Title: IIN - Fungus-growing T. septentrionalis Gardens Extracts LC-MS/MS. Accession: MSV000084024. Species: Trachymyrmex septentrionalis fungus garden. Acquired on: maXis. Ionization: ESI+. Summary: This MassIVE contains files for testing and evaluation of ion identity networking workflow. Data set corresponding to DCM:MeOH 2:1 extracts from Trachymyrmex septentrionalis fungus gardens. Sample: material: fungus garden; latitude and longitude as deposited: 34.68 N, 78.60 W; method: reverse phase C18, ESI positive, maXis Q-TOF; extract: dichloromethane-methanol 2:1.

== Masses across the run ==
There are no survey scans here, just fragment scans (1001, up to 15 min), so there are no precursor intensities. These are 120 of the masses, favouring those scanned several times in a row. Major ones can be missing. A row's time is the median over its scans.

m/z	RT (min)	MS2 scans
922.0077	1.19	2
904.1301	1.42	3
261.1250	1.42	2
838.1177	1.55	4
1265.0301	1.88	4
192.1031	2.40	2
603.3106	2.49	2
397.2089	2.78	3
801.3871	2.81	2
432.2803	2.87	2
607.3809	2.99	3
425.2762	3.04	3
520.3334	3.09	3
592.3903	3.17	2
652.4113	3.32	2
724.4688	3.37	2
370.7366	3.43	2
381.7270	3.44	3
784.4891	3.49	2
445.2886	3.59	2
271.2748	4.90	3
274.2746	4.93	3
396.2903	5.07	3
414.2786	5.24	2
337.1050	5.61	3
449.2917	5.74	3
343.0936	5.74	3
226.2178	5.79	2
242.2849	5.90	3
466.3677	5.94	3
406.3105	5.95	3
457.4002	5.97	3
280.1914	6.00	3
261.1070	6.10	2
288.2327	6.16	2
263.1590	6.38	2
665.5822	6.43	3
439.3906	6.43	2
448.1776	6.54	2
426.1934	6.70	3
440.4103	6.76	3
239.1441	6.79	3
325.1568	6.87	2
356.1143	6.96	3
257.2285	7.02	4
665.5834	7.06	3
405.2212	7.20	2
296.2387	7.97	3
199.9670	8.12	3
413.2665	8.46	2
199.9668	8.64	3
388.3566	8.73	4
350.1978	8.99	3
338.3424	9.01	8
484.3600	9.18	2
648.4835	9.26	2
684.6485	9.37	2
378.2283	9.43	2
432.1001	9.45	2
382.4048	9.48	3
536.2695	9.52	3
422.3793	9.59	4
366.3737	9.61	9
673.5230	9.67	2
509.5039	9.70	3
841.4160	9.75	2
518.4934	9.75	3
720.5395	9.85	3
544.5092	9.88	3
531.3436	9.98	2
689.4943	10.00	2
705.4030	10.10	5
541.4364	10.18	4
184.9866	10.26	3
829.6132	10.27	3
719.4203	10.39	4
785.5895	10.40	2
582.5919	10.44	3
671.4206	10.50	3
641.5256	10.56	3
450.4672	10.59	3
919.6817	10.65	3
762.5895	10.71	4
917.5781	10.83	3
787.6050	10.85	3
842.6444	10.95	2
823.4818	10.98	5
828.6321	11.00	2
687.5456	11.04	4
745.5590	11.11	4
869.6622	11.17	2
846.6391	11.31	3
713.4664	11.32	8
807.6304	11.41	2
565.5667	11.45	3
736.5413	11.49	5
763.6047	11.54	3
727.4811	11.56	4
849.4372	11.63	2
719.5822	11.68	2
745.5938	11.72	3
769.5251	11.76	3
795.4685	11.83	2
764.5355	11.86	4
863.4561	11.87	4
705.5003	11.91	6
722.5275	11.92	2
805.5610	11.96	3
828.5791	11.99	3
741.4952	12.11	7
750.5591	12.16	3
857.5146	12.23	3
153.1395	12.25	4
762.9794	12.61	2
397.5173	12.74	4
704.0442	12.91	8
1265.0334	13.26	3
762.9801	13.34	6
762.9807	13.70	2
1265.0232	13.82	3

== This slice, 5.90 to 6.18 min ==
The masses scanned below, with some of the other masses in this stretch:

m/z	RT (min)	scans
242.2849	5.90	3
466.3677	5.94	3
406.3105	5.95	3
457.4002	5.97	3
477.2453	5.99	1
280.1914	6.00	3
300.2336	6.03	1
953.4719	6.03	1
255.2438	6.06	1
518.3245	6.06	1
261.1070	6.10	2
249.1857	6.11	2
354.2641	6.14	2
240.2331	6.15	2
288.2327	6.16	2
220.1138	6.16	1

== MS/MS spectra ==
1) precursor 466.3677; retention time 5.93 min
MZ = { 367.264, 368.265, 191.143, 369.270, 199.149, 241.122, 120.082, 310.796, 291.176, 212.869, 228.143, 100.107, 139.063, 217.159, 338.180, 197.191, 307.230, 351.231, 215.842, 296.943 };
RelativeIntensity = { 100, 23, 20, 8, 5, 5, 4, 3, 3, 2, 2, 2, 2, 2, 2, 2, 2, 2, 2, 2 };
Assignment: Ranked ion formulas (unconfirmed): C31H48NO2+ 0.52. If C31H48NO2+: assigned product ions: 367.264 C25H35O2+, 241.122 C16H17O2+, 199.149 C15H19+, 191.143 C13H19O+.

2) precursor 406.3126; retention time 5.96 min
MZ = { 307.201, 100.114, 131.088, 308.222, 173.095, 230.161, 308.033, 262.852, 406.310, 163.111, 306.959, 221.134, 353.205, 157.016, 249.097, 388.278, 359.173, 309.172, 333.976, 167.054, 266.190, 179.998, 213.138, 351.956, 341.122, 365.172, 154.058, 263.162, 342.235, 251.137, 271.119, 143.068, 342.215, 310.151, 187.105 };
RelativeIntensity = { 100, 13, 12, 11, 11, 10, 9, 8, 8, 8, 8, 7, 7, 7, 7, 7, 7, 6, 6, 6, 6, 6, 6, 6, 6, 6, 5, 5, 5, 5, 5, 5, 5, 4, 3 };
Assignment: Ranked ion formulas (unconfirmed): C21H44NO6+ 0.15.

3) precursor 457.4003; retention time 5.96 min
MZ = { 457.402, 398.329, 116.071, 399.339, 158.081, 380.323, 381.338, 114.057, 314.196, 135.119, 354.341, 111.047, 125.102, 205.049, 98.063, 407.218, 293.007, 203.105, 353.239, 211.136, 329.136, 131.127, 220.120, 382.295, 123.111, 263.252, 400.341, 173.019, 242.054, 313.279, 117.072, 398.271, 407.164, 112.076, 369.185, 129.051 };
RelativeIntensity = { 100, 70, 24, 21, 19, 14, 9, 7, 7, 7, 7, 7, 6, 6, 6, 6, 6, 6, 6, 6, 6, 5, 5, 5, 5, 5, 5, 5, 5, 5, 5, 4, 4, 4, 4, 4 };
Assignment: Mass differences fit C3H9N to 398.329. By mass alone: 116.071 C5H10NO2+, 112.076 C6H10NO+.

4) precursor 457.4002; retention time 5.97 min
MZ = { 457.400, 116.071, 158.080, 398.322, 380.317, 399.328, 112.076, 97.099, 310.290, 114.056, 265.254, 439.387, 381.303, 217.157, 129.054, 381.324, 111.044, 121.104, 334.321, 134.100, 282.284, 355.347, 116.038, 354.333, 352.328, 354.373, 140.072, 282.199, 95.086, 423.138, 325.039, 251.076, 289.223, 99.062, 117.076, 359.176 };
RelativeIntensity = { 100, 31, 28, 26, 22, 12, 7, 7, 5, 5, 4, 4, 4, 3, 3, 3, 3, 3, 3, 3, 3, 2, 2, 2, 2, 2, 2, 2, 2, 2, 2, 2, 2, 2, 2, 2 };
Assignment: Mass differences fit H2O to 439.387. By mass alone: 116.071 C5H10NO2+, 114.056 C5H8NO2+, 95.086 C7H11+.

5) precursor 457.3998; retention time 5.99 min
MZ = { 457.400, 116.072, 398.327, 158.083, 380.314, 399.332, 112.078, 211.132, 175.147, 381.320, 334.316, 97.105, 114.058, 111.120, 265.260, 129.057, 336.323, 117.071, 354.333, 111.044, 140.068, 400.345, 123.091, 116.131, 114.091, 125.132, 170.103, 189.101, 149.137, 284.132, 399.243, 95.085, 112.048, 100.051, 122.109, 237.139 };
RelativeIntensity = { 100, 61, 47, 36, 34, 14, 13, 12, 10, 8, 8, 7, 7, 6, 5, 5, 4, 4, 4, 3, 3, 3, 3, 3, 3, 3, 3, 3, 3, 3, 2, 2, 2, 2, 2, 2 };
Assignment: Mass differences fit C3H9N to 398.327. By mass alone: 117.071 C9H9+.

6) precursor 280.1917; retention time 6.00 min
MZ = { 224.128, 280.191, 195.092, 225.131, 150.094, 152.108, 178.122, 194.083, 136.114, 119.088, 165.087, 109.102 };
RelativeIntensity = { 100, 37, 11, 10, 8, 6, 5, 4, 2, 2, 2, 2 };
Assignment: Best ion formula, uncertain: C16H26NO3+. This scan alone may not settle the call.
Chance of each structure for C16H25NO3 [M+H]+:
Axomadol, COc1cccc(C2(O)CC(O)CCC2CN(C)C)c1 (0.11)
not listed (0.89)
Annotated peaks:
152.108 C9H14NO+ (C7H12O2 lost)
178.122 C11H16NO+ (C5H10O2 lost)
224.128 C12H18NO3+ (C4H8 lost)
280.191 precursor

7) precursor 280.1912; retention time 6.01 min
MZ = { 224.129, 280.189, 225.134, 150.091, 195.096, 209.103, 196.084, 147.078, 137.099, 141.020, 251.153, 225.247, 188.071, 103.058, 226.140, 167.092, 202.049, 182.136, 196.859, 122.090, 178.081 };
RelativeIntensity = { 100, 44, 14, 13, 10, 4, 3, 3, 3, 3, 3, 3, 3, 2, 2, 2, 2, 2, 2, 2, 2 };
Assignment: Best ion formula, uncertain: C16H26NO3+. This scan alone may not settle the call.
Chance of each structure for C16H25NO3 [M+H]+:
Axomadol, COc1cccc(C2(O)CC(O)CCC2CN(C)C)c1 (0.11)
not listed (0.89)
Annotated peaks:
150.091 C9H12NO+ (C7H14O2 lost)
224.129 C12H18NO3+ (C4H8 lost)
280.189 precursor

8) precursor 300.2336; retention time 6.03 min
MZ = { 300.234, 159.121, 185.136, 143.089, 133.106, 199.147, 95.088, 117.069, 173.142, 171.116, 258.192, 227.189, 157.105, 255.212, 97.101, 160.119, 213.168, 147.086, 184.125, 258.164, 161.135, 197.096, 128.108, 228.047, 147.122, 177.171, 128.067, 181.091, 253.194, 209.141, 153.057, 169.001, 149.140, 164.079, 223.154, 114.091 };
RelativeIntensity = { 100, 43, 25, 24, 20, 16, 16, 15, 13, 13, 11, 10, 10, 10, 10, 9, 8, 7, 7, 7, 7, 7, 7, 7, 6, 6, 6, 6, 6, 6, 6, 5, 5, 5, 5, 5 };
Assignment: Best ion formula, uncertain: C20H30NO+. Some main peaks are unassigned, so the spectrum may be mixed.

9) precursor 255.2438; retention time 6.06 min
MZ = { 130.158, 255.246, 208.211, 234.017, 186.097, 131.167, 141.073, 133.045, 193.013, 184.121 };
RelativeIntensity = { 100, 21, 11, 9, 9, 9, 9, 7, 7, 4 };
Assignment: Ion C15H31N2O+, likely [M+H]+ of C15H30N2O; structure open. Likely class: Organic carbonic acids and derivatives. This scan alone may not settle the call.
Chance of each structure for C15H30N2O [M+H]+:
1,1-dibutyl-3-cyclohexylurea, CCCCN(CCCC)C(=O)NC1CCCCC1 (0.10)
3-cyclohexyl-1,1-bis(2-methylpropyl)urea, CC(C)CN(CC(C)C)C(=O)NC1CCCCC1 (0.04)
not listed (0.86)
Annotated peaks:
130.158 C8H20N+ (C7H11NO lost)
255.246 precursor

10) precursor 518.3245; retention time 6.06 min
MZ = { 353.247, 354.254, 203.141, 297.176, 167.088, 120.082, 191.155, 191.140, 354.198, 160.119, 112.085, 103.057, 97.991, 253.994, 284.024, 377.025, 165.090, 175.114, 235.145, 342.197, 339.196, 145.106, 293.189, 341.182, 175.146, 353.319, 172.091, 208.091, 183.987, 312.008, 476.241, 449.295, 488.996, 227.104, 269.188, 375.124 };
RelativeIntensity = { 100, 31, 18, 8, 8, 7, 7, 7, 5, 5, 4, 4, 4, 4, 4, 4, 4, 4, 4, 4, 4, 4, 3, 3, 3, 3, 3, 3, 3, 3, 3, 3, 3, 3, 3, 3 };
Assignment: A weak lead: LPC 16:0, C24H50NO7P, [M+Na]+. This scan alone may not settle the call.
Annotated peaks:
120.082 C8H10N+
165.090 C10H13O2+
191.140 C11H20NaO+

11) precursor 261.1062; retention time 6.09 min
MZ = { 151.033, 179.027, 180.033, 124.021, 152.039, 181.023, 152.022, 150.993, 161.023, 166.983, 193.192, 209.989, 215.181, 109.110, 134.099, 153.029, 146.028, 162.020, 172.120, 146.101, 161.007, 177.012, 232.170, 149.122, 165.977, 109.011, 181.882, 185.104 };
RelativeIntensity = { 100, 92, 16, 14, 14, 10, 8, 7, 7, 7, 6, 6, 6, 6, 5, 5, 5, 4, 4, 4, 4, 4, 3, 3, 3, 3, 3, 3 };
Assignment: Ranked ion formulas (unconfirmed): C14H17N2OS+ 0.22.

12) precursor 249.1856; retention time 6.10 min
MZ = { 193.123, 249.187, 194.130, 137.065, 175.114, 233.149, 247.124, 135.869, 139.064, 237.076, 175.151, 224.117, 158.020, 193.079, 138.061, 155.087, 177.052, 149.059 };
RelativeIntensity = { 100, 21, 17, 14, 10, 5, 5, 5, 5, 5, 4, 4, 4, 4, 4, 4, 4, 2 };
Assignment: Best ion formula, uncertain: C16H25O2+. This scan alone may not settle the call.
Annotated peaks:
193.123 C12H17O2+ (C4H8 lost)
249.187 precursor

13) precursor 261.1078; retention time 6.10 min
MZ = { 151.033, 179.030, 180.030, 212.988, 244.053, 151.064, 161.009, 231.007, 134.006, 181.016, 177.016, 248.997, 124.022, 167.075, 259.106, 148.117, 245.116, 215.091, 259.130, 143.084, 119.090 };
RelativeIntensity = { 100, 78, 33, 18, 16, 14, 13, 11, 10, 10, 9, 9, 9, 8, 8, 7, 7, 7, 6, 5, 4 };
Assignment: Best ion formula, uncertain: C14H17N2OS+. This scan alone may not settle the call. Some main peaks are unassigned, so the spectrum may be mixed.

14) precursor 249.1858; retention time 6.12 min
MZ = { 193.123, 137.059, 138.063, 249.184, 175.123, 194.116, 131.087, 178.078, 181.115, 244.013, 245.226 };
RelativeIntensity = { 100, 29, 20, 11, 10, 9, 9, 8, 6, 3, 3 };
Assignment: Best ion formula, uncertain: C16H25O2+. This scan alone may not settle the call.
Annotated peaks:
137.059 C8H9O2+ (C8H16 lost)
193.123 C12H17O2+ (C4H8 lost)
249.184 precursor

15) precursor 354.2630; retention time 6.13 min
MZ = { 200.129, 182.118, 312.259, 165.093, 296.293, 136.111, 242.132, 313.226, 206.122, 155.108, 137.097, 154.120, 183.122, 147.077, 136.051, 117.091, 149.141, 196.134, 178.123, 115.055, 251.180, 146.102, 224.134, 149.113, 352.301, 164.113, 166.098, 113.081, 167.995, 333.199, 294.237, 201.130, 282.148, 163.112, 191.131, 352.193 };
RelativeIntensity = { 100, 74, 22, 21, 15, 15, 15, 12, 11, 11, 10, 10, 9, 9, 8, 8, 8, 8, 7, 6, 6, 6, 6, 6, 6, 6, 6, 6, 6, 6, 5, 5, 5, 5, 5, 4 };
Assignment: Ion C20H36NO4+, likely [M+H]+ of C20H35NO4; structure open.
Annotated peaks:
115.055 C9H7+
117.091 C6H13O2+
136.111 C9H14N+
163.112 C11H15O+ (C9H21NO3 lost)
178.123 C11H16NO+ (C9H20O3 lost)
182.118 C10H16NO2+ (C10H20O2 lost)
196.134 C11H18NO2+ (C9H18O2 lost)
200.129 C10H18NO3+ (C10H18O lost)
251.180 C19H23+

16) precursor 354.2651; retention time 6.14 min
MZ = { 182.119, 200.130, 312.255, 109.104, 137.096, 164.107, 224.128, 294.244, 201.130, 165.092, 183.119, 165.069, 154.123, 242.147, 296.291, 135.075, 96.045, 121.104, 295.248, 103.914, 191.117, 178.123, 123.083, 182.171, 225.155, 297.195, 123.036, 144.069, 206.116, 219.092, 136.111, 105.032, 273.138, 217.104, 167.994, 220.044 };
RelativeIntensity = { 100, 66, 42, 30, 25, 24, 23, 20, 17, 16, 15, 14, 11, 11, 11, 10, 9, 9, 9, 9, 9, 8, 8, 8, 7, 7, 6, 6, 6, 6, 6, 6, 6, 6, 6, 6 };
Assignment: Ion C20H36NO4+, likely [M+H]+ of C20H35NO4; structure open.
Annotated peaks:
96.045 C5H6NO+
105.032 C7H5O+
136.111 C9H14N+
137.096 C9H13O+
154.123 C9H16NO+
164.107 C10H14NO+ (C10H22O3 lost)
165.069 C13H9+
165.092 C10H13O2+ (C10H23NO2 lost)
178.123 C11H16NO+ (C9H20O3 lost)
182.119 C10H16NO2+ (C10H20O2 lost)
200.130 C10H18NO3+ (C10H18O lost)
224.128 C12H18NO3+ (C8H18O lost)
294.244 C18H32NO2+ (C2H4O2 lost)
312.255 C18H34NO3+ (C2H2O lost)

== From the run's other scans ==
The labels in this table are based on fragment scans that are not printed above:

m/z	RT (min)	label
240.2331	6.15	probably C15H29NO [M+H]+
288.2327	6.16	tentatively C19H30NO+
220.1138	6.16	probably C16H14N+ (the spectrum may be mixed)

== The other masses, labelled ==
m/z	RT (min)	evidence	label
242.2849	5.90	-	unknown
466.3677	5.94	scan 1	unknown
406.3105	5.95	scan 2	unknown
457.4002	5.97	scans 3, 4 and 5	unknown
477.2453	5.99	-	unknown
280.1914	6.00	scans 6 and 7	tentatively C16H26NO3+
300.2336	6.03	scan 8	tentatively C20H30NO+ (the spectrum may be mixed)
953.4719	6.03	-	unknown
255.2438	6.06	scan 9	probably C15H30N2O [M+H]+
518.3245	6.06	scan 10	tentatively LPC 16:0, C24H50NO7P [M+Na]+
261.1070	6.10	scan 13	tentatively C14H17N2OS+ (the spectrum may be mixed)
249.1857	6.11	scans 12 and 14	tentatively C16H25O2+
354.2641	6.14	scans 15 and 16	probably C20H35NO4 [M+H]+